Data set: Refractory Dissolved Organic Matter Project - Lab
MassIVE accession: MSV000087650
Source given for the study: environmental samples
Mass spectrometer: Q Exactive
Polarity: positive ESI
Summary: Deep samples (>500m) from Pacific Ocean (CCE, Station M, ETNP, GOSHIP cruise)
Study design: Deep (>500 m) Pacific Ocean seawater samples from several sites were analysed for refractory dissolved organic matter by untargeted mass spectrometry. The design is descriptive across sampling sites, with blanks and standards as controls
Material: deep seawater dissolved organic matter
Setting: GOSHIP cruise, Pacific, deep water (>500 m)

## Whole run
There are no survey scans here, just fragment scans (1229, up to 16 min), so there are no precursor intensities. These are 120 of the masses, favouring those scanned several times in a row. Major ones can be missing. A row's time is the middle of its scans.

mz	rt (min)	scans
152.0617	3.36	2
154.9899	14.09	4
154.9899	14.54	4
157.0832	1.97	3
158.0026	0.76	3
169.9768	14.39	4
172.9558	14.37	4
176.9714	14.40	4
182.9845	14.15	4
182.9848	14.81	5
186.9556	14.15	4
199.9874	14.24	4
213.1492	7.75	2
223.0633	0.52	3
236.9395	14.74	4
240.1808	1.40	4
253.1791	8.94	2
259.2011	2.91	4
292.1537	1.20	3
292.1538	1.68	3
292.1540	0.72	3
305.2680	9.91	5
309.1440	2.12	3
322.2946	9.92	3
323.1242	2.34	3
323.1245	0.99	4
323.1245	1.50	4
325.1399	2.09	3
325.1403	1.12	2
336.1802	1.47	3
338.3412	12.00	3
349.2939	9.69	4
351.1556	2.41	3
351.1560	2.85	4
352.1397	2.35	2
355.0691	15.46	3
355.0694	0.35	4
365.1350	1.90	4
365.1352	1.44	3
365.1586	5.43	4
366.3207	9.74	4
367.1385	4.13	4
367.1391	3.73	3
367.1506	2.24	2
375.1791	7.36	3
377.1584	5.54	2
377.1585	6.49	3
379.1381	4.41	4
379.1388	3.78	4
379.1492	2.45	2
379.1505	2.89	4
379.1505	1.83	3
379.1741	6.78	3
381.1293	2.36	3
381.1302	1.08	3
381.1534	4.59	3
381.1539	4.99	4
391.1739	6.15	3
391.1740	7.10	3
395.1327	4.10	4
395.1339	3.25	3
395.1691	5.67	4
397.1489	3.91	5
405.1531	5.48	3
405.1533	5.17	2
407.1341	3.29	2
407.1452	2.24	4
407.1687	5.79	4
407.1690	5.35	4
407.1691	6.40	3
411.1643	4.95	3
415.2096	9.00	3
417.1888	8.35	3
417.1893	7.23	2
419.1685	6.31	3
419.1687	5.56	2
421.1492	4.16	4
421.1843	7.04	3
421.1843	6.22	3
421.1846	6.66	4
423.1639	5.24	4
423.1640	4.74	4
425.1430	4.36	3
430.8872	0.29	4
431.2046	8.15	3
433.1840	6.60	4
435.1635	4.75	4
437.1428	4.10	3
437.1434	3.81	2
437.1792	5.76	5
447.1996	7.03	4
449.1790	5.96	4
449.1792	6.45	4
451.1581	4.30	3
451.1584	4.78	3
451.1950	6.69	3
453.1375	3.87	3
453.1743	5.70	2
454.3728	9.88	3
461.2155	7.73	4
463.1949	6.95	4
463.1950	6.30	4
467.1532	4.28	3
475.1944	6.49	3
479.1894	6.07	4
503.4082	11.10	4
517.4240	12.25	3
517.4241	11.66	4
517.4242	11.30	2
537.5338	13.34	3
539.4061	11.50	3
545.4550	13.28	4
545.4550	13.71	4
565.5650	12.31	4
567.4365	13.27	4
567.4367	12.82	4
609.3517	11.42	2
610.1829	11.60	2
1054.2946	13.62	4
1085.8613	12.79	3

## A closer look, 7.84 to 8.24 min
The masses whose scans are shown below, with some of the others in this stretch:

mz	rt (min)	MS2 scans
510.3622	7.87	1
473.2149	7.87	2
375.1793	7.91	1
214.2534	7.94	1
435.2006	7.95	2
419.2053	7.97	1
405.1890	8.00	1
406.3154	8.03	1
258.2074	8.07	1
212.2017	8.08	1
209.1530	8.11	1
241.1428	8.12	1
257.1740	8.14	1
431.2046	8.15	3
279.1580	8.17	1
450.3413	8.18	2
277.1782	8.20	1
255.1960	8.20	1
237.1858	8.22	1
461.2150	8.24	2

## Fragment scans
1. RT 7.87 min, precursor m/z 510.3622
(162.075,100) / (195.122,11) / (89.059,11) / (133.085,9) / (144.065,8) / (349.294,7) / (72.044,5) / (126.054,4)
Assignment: Ion formula probably C25H52NO9+.
Assigned peaks: 349.294 = C19H41O5+; 195.122 = C8H19O5+; 162.075 = C6H12NO4+; 144.065 = C6H10NO3+; 133.085 = C6H13O3+; 126.054 = C6H8NO2+; 89.059 = C4H9O2+; 72.044 = C3H6NO+

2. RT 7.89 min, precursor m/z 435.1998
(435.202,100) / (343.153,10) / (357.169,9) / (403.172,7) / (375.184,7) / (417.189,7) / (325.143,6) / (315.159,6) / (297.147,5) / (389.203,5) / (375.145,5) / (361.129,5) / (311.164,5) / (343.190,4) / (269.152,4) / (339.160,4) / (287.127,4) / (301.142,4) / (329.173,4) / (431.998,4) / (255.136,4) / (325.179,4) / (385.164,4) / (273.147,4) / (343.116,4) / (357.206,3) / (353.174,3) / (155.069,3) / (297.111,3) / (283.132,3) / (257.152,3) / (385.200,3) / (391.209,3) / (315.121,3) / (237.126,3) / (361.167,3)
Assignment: C23H31O8+; most likely C23H30O8 as [M+H]+. No structure assigned.

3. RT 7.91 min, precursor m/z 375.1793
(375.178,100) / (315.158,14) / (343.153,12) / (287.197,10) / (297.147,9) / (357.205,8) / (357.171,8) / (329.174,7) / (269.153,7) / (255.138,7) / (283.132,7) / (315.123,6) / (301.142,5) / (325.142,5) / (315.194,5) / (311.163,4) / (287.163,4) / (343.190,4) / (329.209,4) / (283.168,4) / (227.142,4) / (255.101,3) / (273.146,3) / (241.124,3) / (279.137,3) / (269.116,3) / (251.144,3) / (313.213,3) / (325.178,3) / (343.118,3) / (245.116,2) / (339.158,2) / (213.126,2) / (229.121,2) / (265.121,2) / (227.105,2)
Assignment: Ion formula C21H27O6+; adduct and structure open.
Assigned peaks: 375.178 = C21H27O6+ precursor; 343.153 = C20H23O5+ loss of CH4O; 339.158 = C21H23O4+ loss of 2 H2O; 329.174 = C20H25O4+ loss of CH2O2; 325.142 = C20H21O4+; 315.158 = C19H23O4+ loss of C2H4O2; 311.163 = C20H23O3+ loss of CH2O2 + H2O; 301.142 = C18H21O4+ loss of C3H6O2; 297.147 = C19H21O3+ loss of C2H6O3; 287.163 = C18H23O3+ loss of C3H4O3; 283.168 = C19H23O2+ loss of C2H4O4; 283.132 = C18H19O3+ loss of C3H8O3; 279.137 = C19H19O2+; 273.146 = C17H21O3+; 269.153 = C18H21O2+; 269.116 = C17H17O3+; 265.121 = C18H17O2+; 255.138 = C17H19O2+; 255.101 = C16H15O3+; 245.116 = C15H17O3+; 229.121 = C15H17O2+; 227.142 = C16H19O+; 227.105 = C15H15O2+; 213.126 = C15H17O+

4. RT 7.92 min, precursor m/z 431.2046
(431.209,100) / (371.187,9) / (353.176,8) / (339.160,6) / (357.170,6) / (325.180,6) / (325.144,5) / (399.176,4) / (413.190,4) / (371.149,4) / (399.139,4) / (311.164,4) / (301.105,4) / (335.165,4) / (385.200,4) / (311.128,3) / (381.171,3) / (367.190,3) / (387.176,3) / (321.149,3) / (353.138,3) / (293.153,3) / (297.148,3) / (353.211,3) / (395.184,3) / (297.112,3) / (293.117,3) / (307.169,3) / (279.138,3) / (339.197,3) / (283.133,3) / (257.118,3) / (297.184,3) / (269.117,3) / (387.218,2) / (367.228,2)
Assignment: Precursor loses CH4O to 399.176, 2 H2O to 395.184.

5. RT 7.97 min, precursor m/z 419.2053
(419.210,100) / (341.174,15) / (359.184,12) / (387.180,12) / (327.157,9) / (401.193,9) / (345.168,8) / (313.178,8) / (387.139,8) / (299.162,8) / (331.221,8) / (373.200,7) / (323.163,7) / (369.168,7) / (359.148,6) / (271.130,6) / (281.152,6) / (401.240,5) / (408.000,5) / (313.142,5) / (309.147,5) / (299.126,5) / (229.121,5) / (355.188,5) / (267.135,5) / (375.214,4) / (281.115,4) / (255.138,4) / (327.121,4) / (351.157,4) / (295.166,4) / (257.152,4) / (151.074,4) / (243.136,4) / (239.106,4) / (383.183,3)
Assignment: Precursor loses H2O to 401.193, CH2O2 to 373.200, C2H4O2 to 359.184, CH2O2 + H2O to 355.188.

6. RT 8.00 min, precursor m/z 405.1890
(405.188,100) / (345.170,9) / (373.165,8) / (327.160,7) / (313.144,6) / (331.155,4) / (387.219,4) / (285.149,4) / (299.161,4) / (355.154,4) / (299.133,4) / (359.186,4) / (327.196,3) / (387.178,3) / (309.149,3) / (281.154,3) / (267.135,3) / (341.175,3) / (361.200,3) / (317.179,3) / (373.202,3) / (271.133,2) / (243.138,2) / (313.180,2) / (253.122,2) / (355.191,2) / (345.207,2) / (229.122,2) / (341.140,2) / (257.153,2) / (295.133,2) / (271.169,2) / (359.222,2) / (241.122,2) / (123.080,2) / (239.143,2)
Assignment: Ion formula probably C22H29O7+. This spectrum alone may not be enough to confirm it.

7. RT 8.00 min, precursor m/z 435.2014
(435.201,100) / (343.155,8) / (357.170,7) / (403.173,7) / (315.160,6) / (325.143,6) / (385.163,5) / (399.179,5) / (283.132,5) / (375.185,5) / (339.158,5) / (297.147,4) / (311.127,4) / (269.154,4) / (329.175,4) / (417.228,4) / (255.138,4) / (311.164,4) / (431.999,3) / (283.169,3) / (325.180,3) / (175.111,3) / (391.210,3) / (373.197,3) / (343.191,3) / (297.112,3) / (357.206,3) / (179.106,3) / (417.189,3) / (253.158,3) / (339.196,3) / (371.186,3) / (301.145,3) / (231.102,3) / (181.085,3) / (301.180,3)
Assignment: Ion formula probably C23H31O8+. A better scan would help confirm this.

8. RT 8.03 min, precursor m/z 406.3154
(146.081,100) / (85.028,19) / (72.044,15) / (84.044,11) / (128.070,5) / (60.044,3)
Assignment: Ion formula probably C21H44NO6+.
Assigned peaks: 146.081 = C6H12NO3+; 128.070 = C6H10NO2+; 85.028 = C4H5O2+; 84.044 = C4H6NO+; 72.044 = C3H6NO+

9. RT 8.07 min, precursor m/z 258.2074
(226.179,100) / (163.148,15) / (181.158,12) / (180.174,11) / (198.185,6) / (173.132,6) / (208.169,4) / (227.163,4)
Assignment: Unknown.

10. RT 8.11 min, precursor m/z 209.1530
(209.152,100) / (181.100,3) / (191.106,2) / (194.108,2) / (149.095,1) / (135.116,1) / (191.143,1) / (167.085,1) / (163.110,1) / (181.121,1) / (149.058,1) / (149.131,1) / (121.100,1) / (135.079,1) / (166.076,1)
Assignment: C13H21O2+; most likely C13H20O2 as [M+H]+. No structure assigned.

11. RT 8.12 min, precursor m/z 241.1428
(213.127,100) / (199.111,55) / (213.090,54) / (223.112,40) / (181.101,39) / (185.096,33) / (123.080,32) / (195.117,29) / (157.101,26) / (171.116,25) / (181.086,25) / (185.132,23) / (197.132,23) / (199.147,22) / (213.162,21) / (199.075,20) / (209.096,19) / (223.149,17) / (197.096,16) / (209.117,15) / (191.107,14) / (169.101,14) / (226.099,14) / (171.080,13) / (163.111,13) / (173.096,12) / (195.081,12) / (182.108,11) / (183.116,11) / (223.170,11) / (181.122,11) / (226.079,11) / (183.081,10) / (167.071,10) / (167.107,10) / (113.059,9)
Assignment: Ion formula probably C13H21O4+. This spectrum alone may not be enough to confirm it.

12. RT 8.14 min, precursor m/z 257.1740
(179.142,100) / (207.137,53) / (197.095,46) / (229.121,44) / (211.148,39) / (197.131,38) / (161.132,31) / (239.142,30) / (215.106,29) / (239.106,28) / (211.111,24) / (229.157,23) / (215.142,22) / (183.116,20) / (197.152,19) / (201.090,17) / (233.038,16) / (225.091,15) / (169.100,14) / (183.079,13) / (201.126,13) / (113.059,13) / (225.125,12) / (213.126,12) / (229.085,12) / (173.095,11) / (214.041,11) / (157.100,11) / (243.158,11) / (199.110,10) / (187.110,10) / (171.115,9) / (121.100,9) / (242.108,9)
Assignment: A weak lead: FA 13:2;O2 methyl ester, C14H24O4, [M+H]+.

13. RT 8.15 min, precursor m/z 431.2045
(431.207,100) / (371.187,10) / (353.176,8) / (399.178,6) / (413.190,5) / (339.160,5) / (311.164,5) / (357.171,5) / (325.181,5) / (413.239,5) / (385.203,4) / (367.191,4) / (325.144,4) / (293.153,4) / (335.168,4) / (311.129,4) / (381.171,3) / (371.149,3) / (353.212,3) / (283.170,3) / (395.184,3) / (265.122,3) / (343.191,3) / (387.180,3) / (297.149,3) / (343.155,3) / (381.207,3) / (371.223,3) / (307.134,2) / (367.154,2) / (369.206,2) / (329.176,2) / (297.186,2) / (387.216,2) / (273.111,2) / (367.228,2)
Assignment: Ion formula C24H31O7+; adduct and structure open. A better scan would help confirm this.

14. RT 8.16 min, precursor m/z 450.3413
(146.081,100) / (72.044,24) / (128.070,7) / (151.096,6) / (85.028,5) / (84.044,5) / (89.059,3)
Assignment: Ion formula C23H48NO7+; adduct and structure open.
Assigned peaks: 151.096 = C6H15O4+; 146.081 = C6H12NO3+; 128.070 = C6H10NO2+; 85.028 = C4H5O2+; 84.044 = C4H6NO+; 72.044 = C3H6NO+

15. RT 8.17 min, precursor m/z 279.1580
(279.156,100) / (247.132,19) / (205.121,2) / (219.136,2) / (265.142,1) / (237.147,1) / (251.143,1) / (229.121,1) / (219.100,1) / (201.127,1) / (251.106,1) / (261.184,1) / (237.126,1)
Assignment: Precursor loses CH4O to 247.132. Tentative formulas, best first: C16H23O4+ 0.62. Top candidate: [M+H]+ of C16H22O4. If C16H23O4+: fragment formulas: 265.142 C15H21O4+, 247.132 C15H19O3+, 237.147 C14H21O3+, 229.121 C15H17O2+, 219.136 C14H19O2+, 219.100 C13H15O3+, 205.121 C13H17O2+, 201.127 C14H17O+.

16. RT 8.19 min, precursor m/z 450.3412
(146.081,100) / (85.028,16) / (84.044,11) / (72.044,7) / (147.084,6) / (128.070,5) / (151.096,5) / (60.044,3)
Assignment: Ion formula C23H48NO7+; adduct and structure open.
Assigned peaks: 151.096 = C6H15O4+; 146.081 = C6H12NO3+; 128.070 = C6H10NO2+; 85.028 = C4H5O2+; 84.044 = C4H6NO+; 72.044 = C3H6NO+

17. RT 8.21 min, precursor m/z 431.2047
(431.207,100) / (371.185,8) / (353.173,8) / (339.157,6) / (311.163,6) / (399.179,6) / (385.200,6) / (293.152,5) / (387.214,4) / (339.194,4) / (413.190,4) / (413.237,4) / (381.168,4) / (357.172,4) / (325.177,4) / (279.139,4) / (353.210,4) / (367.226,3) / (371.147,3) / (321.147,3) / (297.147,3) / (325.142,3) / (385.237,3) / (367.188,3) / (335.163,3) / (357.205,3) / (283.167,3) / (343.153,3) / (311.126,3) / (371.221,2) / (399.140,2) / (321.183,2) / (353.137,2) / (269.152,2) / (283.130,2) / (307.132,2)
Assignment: Precursor loses CH4O to 399.179, CO2 to 387.214, CH2O2 + H2O to 367.188, C6H10O5 to 269.152. Tentative formulas, best first: C24H31O7+ 0.89. Top candidate: [M+H]+ of C24H30O7. If C24H31O7+: assigned product ions: 399.179 C23H27O6+, 387.214 C23H31O5+, 385.200 C23H29O5+, 381.168 C23H25O5+, 371.185 C22H27O5+, 371.147 C21H23O6+, 367.188 C23H27O4+, 357.205 C22H29O4+, 353.210 C23H29O3+, 353.173 C22H25O4+, 353.137 C21H21O5+, 339.194 C22H27O3+, 339.157 C21H23O4+, 335.163 C22H23O3+, 325.177 C21H25O3+, 325.142 C20H21O4+, 321.183 C22H25O2+, 321.147 C21H21O3+, 311.163 C20H23O3+, 311.126 C19H19O4+, 297.147 C19H21O3+, 293.152 C20H21O2+, 269.152 C18H21O2+.

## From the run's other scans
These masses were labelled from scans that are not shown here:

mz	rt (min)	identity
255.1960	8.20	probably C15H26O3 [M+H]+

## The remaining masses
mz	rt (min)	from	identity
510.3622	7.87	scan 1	tentatively C25H52NO9+
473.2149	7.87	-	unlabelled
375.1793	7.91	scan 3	C21H27O6+
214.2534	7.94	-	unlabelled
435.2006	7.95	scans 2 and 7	probably C23H30O8 [M+H]+
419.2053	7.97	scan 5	unlabelled
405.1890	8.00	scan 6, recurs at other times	tentatively C22H29O7+ (perhaps background, or a peak's tail)
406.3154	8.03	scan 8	tentatively C21H44NO6+
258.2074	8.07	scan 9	unlabelled
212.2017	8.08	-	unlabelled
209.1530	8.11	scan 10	probably C13H20O2 [M+H]+
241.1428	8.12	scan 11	tentatively C13H21O4+
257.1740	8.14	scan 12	tentatively FA 13:2;O2 methyl ester, C14H24O4 [M+H]+
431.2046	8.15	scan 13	probably C24H31O7+
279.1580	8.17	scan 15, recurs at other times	unlabelled (perhaps background, or a peak's tail)
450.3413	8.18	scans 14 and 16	C23H48NO7+
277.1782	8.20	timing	probably [M+Na]+ of the molecule that gives 255.1960 (C15H26O3)
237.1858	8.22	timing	probably [M+H-H2O]+ of the molecule that gives 255.1960 (C15H26O3)
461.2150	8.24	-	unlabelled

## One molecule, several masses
- At 8.20 min, 3 masses probably come from one molecule, C15H26O3: 255.1960 [M+H]+, 277.1782 [M+Na]+ and 237.1858 [M+H-H2O]+.